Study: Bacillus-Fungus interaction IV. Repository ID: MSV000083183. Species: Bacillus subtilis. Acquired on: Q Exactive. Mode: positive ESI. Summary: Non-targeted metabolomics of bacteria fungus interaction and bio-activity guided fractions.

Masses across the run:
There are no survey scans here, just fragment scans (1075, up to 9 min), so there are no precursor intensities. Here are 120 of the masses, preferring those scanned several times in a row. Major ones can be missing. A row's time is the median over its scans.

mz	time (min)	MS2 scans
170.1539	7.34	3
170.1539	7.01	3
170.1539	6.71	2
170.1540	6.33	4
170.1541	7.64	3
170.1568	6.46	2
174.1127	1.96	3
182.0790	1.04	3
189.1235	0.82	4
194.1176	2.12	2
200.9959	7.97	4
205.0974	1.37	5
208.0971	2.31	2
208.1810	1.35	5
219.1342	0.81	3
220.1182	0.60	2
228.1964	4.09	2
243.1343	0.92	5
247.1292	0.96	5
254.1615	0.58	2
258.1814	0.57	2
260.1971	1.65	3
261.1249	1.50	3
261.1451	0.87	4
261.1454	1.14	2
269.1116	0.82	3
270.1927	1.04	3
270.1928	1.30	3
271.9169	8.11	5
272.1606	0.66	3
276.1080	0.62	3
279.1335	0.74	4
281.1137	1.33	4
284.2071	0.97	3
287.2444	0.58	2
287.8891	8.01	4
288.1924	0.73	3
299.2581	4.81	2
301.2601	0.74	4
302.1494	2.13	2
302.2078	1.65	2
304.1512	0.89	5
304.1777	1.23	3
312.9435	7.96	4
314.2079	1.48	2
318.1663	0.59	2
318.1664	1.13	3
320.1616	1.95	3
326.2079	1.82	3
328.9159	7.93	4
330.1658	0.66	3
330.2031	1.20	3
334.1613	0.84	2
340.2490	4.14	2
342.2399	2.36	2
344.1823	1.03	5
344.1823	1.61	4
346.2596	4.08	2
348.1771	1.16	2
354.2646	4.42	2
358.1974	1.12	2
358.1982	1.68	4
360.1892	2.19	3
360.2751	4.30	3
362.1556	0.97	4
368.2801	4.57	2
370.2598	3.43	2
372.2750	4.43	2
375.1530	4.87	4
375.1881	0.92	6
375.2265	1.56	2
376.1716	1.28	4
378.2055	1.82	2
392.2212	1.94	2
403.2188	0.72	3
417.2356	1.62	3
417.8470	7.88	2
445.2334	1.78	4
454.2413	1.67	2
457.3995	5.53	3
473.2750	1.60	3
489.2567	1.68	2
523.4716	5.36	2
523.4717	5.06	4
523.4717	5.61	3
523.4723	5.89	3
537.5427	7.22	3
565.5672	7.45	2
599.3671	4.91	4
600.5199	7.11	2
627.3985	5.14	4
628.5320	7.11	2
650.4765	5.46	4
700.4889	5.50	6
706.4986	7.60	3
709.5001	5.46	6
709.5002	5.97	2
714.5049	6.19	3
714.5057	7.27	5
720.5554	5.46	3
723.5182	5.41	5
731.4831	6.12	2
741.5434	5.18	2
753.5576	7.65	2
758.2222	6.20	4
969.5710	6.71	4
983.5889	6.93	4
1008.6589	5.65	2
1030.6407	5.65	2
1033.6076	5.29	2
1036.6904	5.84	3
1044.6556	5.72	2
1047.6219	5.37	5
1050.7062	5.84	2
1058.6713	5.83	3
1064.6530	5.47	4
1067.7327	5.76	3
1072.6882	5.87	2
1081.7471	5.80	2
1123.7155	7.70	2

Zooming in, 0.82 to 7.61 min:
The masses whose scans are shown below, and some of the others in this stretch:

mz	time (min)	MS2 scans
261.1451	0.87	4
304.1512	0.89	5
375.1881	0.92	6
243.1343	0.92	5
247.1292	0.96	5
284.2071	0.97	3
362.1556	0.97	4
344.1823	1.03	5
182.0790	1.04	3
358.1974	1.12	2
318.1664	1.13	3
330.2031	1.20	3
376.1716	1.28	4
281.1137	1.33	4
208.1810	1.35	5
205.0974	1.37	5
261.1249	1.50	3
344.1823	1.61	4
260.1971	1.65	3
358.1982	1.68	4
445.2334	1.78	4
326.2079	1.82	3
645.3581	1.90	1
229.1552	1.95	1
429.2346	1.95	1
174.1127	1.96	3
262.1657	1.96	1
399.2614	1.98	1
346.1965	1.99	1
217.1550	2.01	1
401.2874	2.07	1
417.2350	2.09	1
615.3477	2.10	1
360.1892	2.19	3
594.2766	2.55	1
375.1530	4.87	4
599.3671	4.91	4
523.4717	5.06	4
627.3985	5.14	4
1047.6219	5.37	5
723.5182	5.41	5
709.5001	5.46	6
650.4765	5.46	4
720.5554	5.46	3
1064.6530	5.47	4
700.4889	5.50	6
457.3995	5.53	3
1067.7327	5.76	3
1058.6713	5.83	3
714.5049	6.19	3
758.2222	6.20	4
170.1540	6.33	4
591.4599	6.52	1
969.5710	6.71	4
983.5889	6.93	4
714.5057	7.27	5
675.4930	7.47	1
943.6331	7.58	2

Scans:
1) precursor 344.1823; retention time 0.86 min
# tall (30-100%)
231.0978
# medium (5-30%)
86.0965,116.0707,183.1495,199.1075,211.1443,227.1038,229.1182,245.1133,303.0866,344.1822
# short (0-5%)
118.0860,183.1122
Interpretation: Tentatively Ile-Pro-Asp, CCC(C)C(N)C(=O)N1CCCC1C(=O)NC(CC(=O)O)C(=O)O or a related isomer (C15H25N3O6, [M+H]+).
Ranked candidates for C15H25N3O6 [M+H]+: Ile-Pro-Asp, CCC(C)C(N)C(=O)N1CCCC1C(=O)NC(CC(=O)O)C(=O)O (0.16) | Leu-Pro-Asp, CC(C)CC(N)C(=O)N1CCCC1C(=O)NC(CC(=O)O)C(=O)O (0.14) | something else (0.70)
Peaks: 344.1822 = C15H26N3O6+ precursor | 245.1133 = C10H17N2O5+ loss of C5H9NO | 231.0978 = C9H15N2O5+ | 229.1182 = C10H17N2O4+ | 227.1038 = C10H15N2O4+ | 211.1443 = C11H19N2O2+ | 199.1075 = C9H15N2O3+ | 183.1495 = C10H19N2O+ | 183.1122 = C9H15N2O2+ | 118.0860 = C5H12NO2+ | 116.0707 = C5H10NO2+ | 86.0965 = C5H12N+

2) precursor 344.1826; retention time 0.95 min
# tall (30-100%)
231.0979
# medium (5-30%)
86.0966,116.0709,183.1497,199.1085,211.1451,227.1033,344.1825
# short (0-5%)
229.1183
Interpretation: Tentatively Ile-Pro-Asp, CCC(C)C(N)C(=O)N1CCCC1C(=O)NC(CC(=O)O)C(=O)O or a related isomer (C15H25N3O6, [M+H]+).
Ranked candidates for C15H25N3O6 [M+H]+: Ile-Pro-Asp, CCC(C)C(N)C(=O)N1CCCC1C(=O)NC(CC(=O)O)C(=O)O (0.16) | Leu-Pro-Asp, CC(C)CC(N)C(=O)N1CCCC1C(=O)NC(CC(=O)O)C(=O)O (0.14) | something else (0.70)
Peaks: 344.1825 = C15H26N3O6+ precursor | 231.0979 = C9H15N2O5+ | 229.1183 = C10H17N2O4+ | 227.1033 = C10H15N2O4+ | 211.1451 = C11H19N2O2+ | 199.1085 = C9H15N2O3+ | 183.1497 = C10H19N2O+ | 116.0709 = C5H10NO2+ | 86.0966 = C5H12N+

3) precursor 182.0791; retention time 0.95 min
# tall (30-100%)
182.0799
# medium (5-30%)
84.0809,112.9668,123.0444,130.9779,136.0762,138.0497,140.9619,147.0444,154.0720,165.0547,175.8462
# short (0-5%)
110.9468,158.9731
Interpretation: Tentative composition C7H13NNaO3+. This scan alone may not settle the call.

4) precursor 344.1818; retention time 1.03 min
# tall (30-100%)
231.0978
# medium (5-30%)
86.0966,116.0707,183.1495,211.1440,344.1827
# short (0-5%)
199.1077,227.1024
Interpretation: Tentatively Ile-Pro-Asp, CCC(C)C(N)C(=O)N1CCCC1C(=O)NC(CC(=O)O)C(=O)O or a related isomer (C15H25N3O6, [M+H]+).
Ranked candidates for C15H25N3O6 [M+H]+: Ile-Pro-Asp, CCC(C)C(N)C(=O)N1CCCC1C(=O)NC(CC(=O)O)C(=O)O (0.16) | Leu-Pro-Asp, CC(C)CC(N)C(=O)N1CCCC1C(=O)NC(CC(=O)O)C(=O)O (0.14) | something else (0.70)
Peaks: 344.1827 = C15H26N3O6+ precursor | 231.0978 = C9H15N2O5+ | 227.1024 = C10H15N2O4+ | 211.1440 = C11H19N2O2+ | 199.1077 = C9H15N2O3+ | 183.1495 = C10H19N2O+ | 116.0707 = C5H10NO2+ | 86.0966 = C5H12N+

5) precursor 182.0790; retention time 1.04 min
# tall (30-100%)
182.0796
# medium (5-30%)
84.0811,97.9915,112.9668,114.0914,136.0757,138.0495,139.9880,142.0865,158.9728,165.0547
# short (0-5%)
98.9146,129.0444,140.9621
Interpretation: Tentative composition C7H13NNaO3+. This scan alone may not settle the call.

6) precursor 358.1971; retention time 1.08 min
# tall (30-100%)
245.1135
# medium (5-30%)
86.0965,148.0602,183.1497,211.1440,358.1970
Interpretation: Tentatively Ile-Pro-Glu, CCC(C)C(N)C(=O)N1CCCC1C(=O)NC(CCC(=O)O)C(=O)O or a related isomer (C16H27N3O6, [M+H]+).
Ranked candidates for C16H27N3O6 [M+H]+: Ile-Pro-Glu, CCC(C)C(N)C(=O)N1CCCC1C(=O)NC(CCC(=O)O)C(=O)O (0.23) | Leu-Pro-Glu, CC(C)CC(N)C(=O)N1CCCC1C(=O)NC(CCC(=O)O)C(=O)O (0.17) | something else (0.60)
Peaks: 358.1970 = C16H28N3O6+ precursor | 245.1135 = C10H17N2O5+ | 211.1440 = C11H19N2O2+ | 183.1497 = C10H19N2O+ | 148.0602 = C5H10NO4+ | 86.0965 = C5H12N+

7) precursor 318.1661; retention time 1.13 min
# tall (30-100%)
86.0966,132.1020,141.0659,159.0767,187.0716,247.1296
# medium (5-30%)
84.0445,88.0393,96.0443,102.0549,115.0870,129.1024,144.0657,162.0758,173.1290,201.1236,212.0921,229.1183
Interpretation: Tentatively Gly-Glu-Leu, CC(C)CC(NC(=O)C(CCC(=O)O)NC(=O)CN)C(=O)O or a related isomer (C13H23N3O6, [M+H]+).
Ranked candidates for C13H23N3O6 [M+H]+: Gly-Glu-Leu, CC(C)CC(NC(=O)C(CCC(=O)O)NC(=O)CN)C(=O)O (0.33) | Gly-Glu-Ile, CCC(C)C(NC(=O)C(CCC(=O)O)NC(=O)CN)C(=O)O (0.09) | something else (0.58)
Peaks: 247.1296 = C10H19N2O5+ loss of C3H5NO | 229.1183 = C10H17N2O4+ loss of C3H7NO2 | 212.0921 = C10H14NO4+ | 201.1236 = C9H17N2O3+ | 187.0716 = C7H11N2O4+ | 173.1290 = C8H17N2O2+ | 162.0758 = C6H12NO4+ | 159.0767 = C6H11N2O3+ | 144.0657 = C6H10NO3+ | 141.0659 = C6H9N2O2+ | 132.1020 = C6H14NO2+ | 129.1024 = C6H13N2O+ | 115.0870 = C5H11N2O+ | 102.0549 = C4H8NO2+ | 96.0443 = C5H6NO+ | 88.0393 = C3H6NO2+ | 86.0966 = C5H12N+ | 84.0445 = C4H6NO+

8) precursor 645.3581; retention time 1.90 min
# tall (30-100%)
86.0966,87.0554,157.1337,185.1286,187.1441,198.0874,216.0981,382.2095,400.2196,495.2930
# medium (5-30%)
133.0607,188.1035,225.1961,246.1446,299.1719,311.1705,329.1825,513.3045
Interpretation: Ion C27H49N8O10+, likely [M+H]+ of C27H48N8O10; structure open. Class: Carboxylic acids and derivatives.
Peaks: 513.3045 = C23H41N6O7+ | 382.2095 = C17H28N5O5+ | 246.1446 = C10H20N3O4+ | 225.1961 = C13H25N2O+ | 216.0981 = C8H14N3O4+ | 198.0874 = C8H12N3O3+ | 188.1035 = C7H14N3O3+ | 187.1441 = C9H19N2O2+ | 185.1286 = C9H17N2O2+ | 157.1337 = C8H17N2O+ | 133.0607 = C4H9N2O3+ | 87.0554 = C3H7N2O+ | 86.0966 = C5H12N+

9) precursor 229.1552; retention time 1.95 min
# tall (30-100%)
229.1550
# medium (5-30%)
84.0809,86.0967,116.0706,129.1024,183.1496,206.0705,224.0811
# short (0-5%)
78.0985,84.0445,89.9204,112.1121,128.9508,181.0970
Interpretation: Ion formula C11H21N2O3+; adduct and structure open.
Peaks: 229.1550 = C11H21N2O3+ precursor | 183.1496 = C10H19N2O+ loss of CH2O2 | 181.0970 = C9H13N2O2+ | 129.1024 = C6H13N2O+ | 116.0706 = C5H10NO2+ | 112.1121 = C7H14N+ | 86.0967 = C5H12N+ | 84.0809 = C5H10N+ | 84.0445 = C4H6NO+

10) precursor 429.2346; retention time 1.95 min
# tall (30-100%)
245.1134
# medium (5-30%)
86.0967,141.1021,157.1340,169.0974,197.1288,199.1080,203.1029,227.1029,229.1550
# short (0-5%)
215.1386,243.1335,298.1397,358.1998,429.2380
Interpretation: Ion C19H33N4O7+, likely [M+H]+ of C19H32N4O7; structure open.
Ranked candidates for C19H32N4O7 [M+H]+: CCC(C)C(NC(=O)C(C)N)C(=O)N1CCCC1C(=O)NC(CCC(=O)O)C(=O)O (in silico) (0.04) | CC(C)CC(NC(=O)C(C)N)C(=O)NC(CCC(=O)O)C(=O)N1CCCC1C(=O)O (0.03) | CC(C)CC(NC(=O)C(C)N)C(=O)N1CCCC1C(=O)NC(CCC(=O)O)C(=O)O (in silico) (0.03) | something else (0.90)
Peaks: 429.2380 = C19H33N4O7+ precursor | 298.1397 = C13H20N3O5+ | 245.1134 = C10H17N2O5+ | 243.1335 = C11H19N2O4+ | 229.1550 = C11H21N2O3+ | 227.1029 = C10H15N2O4+ | 215.1386 = C10H19N2O3+ | 203.1029 = C8H15N2O4+ | 199.1080 = C9H15N2O3+ | 197.1288 = C10H17N2O2+ | 169.0974 = C8H13N2O2+ | 157.1340 = C8H17N2O+ | 141.1021 = C7H13N2O+ | 86.0967 = C5H12N+

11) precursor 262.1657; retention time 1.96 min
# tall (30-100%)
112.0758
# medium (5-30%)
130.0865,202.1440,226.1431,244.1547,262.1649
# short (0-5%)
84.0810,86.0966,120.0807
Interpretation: Ion C12H24NO5+, likely [M+H]+ of C12H23NO5; structure open.
Peaks: 262.1649 = C12H24NO5+ precursor | 244.1547 = C12H22NO4+ loss of H2O | 226.1431 = C12H20NO3+ loss of 2 H2O | 202.1440 = C10H20NO3+ loss of C2H4O2 | 130.0865 = C6H12NO2+ | 120.0807 = C8H10N+ | 112.0758 = C6H10NO+ | 86.0966 = C5H12N+ | 84.0810 = C5H10N+

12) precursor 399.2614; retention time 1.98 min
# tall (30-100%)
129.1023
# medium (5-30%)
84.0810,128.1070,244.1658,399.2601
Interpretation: Ion C19H35N4O5+, likely [M+H]+ of C19H34N4O5; structure open.
Peaks: 399.2601 = C19H35N4O5+ precursor | 244.1658 = C11H22N3O3+ | 129.1023 = C6H13N2O+ | 128.1070 = C7H14NO+ | 84.0810 = C5H10N+

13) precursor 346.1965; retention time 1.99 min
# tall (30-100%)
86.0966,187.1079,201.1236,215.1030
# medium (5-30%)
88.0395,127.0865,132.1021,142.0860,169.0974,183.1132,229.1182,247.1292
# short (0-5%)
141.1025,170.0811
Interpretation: Ion C15H28N3O6+, likely [M+H]+ of C15H27N3O6; structure open.
Ranked candidates for C15H27N3O6 [M+H]+: Val-Asp-Ile, CCC(C)C(NC(=O)C(CC(=O)O)NC(=O)C(N)C(C)C)C(=O)O (0.06) | Asp-Val-Ile, CCC(C)C(NC(=O)C(NC(=O)C(N)CC(=O)O)C(C)C)C(=O)O (0.04) | Leu-Asp-Val, CC(C)CC(N)C(=O)NC(CC(=O)O)C(=O)NC(C(=O)O)C(C)C (0.04) | Val-Asp-Leu, CC(C)CC(NC(=O)C(CC(=O)O)NC(=O)C(N)C(C)C)C(=O)O (0.03) | Asp-Val-Leu, CC(C)CC(NC(=O)C(NC(=O)C(N)CC(=O)O)C(C)C)C(=O)O (0.03) | something else (0.80)
Peaks: 247.1292 = C10H19N2O5+ loss of C5H9NO | 229.1182 = C10H17N2O4+ | 215.1030 = C9H15N2O4+ | 201.1236 = C9H17N2O3+ | 187.1079 = C8H15N2O3+ | 183.1132 = C9H15N2O2+ | 170.0811 = C8H12NO3+ | 169.0974 = C8H13N2O2+ | 142.0860 = C7H12NO2+ | 141.1025 = C7H13N2O+ | 132.1021 = C6H14NO2+ | 127.0865 = C6H11N2O+ | 88.0395 = C3H6NO2+ | 86.0966 = C5H12N+

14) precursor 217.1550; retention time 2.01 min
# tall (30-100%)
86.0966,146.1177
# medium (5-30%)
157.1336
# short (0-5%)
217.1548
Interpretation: Ion C10H21N2O3+, likely [M+H]+ of C10H20N2O3; structure open. Class: Carboxylic acids and derivatives.
Peaks: 217.1548 = C10H21N2O3+ precursor | 157.1336 = C8H17N2O+ loss of C2H4O2 | 146.1177 = C7H16NO2+ loss of C3H5NO | 86.0966 = C5H12N+

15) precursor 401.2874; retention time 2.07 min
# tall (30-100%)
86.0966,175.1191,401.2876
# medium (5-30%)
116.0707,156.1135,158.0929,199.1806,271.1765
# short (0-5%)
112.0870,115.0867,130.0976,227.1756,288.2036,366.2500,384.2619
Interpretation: [M+H]+ of C18H36N6O4: isoleucylleucylarginine, CCC(C)C(N)C(=O)NC(CC(C)C)C(=O)NC(CCCN=C(N)N)C(=O)O, or an isomer much like it.
Peaks: 401.2876 = C18H37N6O4+ precursor | 384.2619 = C18H34N5O4+ loss of NH3 | 366.2500 = C18H32N5O3+ loss of H2O + NH3 | 288.2036 = C12H26N5O3+ | 271.1765 = C12H23N4O3+ | 227.1756 = C12H23N2O2+ | 199.1806 = C11H23N2O+ | 175.1191 = C6H15N4O2+ | 158.0929 = C6H12N3O2+ | 156.1135 = C7H14N3O+ | 130.0976 = C5H12N3O+ | 116.0707 = C5H10NO2+ | 115.0867 = C5H11N2O+ | 112.0870 = C5H10N3+ | 86.0966 = C5H12N+

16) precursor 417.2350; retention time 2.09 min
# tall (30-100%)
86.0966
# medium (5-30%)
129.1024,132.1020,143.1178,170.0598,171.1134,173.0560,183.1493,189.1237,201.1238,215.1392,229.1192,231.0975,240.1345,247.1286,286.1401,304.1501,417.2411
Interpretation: Ion C18H33N4O7+, likely [M+H]+ of C18H32N4O7; structure open.
Peaks: 304.1501 = C12H22N3O6+ | 286.1401 = C12H20N3O5+ | 247.1286 = C10H19N2O5+ | 240.1345 = C11H18N3O3+ | 231.0975 = C9H15N2O5+ | 229.1192 = C10H17N2O4+ | 215.1392 = C10H19N2O3+ | 201.1238 = C9H17N2O3+ | 189.1237 = C8H17N2O3+ | 183.1493 = C10H19N2O+ | 173.0560 = C6H9N2O4+ | 171.1134 = C8H15N2O2+ | 170.0598 = C11H8NO+ | 143.1178 = C7H15N2O+ | 132.1020 = C6H14NO2+ | 129.1024 = C6H13N2O+ | 86.0966 = C5H12N+

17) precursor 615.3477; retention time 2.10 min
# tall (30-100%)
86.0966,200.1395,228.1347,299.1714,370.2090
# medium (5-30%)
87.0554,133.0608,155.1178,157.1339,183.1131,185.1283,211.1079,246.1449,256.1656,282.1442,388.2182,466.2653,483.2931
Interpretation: Ion C26H47N8O9+, likely [M+H]+ of C26H46N8O9; structure open.
Peaks: 483.2931 = C22H39N6O6+ | 282.1442 = C13H20N3O4+ | 256.1656 = C12H22N3O3+ | 246.1449 = C10H20N3O4+ | 228.1347 = C10H18N3O3+ | 211.1079 = C10H15N2O3+ | 200.1395 = C9H18N3O2+ | 185.1283 = C9H17N2O2+ | 183.1131 = C9H15N2O2+ | 157.1339 = C8H17N2O+ | 155.1178 = C8H15N2O+ | 133.0608 = C4H9N2O3+ | 87.0554 = C3H7N2O+ | 86.0966 = C5H12N+

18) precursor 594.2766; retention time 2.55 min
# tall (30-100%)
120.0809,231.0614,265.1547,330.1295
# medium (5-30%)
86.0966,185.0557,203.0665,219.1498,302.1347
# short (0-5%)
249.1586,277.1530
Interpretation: Fragments with one fitting formula: 120.0809 C8H10N+, 86.0966 C5H12N+. Often a marker: 120.0809 (phenylalanine immonium); isomers are possible. No confident formula. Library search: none.

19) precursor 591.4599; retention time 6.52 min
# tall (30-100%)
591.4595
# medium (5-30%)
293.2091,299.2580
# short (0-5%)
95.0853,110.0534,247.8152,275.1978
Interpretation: Tentative composition C34H64NaO6+.
Ranked candidates for C34H64O6 [M+Na]+: 4,7-di(nonanoyloxy)heptyl nonanoate, CCCCCCCCC(=O)OCCCC(CCCOC(=O)CCCCCCCC)OC(=O)CCCCCCCC (0.43) | something else (0.57)
Peaks: 591.4595 = C34H64NaO6+ precursor | 299.2580 = C18H35O3+ | 293.2091 = C16H30NaO3+ | 275.1978 = C16H28NaO2+ | 95.0853 = C7H11+

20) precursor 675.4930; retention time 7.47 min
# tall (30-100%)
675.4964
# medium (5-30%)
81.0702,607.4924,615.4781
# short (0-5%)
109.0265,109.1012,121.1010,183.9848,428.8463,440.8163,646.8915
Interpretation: Fragments with one fitting formula: 121.1010 C9H13+, 109.1012 C8H13+, 81.0702 C6H9+. No confident formula. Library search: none.

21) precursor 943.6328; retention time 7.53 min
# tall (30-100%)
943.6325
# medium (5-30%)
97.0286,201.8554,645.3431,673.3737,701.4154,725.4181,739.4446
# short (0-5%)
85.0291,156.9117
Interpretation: Fragments with one fitting formula: 97.0286 C5H5O2+, 85.0291 C4H5O2+. No confident formula. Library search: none.

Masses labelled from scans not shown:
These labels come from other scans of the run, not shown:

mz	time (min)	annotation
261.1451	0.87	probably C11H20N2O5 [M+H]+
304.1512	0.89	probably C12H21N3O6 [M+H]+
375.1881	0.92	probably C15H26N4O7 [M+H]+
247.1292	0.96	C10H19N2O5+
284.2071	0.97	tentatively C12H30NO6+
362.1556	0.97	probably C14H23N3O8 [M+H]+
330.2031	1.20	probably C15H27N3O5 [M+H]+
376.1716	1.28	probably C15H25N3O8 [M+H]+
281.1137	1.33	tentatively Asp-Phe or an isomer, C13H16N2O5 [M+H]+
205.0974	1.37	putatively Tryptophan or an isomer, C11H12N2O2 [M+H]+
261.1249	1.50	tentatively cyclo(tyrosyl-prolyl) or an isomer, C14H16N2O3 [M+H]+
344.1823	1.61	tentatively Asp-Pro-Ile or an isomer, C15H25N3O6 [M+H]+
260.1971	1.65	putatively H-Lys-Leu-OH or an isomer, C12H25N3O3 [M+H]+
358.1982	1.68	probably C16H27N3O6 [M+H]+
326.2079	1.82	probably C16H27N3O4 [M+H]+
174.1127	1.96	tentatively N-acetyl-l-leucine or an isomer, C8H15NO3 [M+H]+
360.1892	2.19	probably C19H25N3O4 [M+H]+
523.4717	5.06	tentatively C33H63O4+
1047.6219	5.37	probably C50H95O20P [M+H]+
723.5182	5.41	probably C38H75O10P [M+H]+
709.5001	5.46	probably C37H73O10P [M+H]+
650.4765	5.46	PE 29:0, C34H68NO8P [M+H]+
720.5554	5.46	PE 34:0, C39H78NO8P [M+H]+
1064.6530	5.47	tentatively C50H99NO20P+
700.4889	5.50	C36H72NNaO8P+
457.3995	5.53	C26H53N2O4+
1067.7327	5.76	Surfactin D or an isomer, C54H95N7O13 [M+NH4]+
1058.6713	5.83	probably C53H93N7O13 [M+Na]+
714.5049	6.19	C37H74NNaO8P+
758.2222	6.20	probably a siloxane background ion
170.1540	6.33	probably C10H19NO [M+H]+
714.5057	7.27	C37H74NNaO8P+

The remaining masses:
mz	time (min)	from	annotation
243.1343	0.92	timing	probably [M+H-H2O]+ of the molecule that gives 261.1451 (C11H20N2O5)
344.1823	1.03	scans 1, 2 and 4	tentatively Ile-Pro-Asp or an isomer, C15H25N3O6 [M+H]+
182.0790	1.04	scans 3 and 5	tentatively C7H13NNaO3+
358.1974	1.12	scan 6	tentatively Ile-Pro-Glu or an isomer, C16H27N3O6 [M+H]+
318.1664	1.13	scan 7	tentatively Gly-Glu-Leu or an isomer, C13H23N3O6 [M+H]+
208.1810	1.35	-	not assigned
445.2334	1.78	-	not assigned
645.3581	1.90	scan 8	probably C27H48N8O10 [M+H]+
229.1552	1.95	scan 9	C11H21N2O3+
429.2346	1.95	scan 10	probably C19H32N4O7 [M+H]+
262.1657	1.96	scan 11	probably C12H23NO5 [M+H]+
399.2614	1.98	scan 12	probably C19H34N4O5 [M+H]+
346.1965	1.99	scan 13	probably C15H27N3O6 [M+H]+
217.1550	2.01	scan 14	probably C10H20N2O3 [M+H]+
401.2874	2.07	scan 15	isoleucylleucylarginine or an isomer, C18H36N6O4 [M+H]+
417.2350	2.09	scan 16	probably C18H32N4O7 [M+H]+
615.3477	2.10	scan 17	probably C26H46N8O9 [M+H]+
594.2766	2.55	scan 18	not assigned
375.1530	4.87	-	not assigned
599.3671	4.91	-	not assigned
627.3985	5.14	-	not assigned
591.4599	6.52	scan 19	tentatively C34H64NaO6+
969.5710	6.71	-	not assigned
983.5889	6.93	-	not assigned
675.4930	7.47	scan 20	not assigned
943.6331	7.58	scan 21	not assigned

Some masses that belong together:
- At 0.87 min, 2 masses probably come from one molecule, C11H20N2O5: 261.1451 [M+H]+ and 243.1343 [M+H-H2O]+.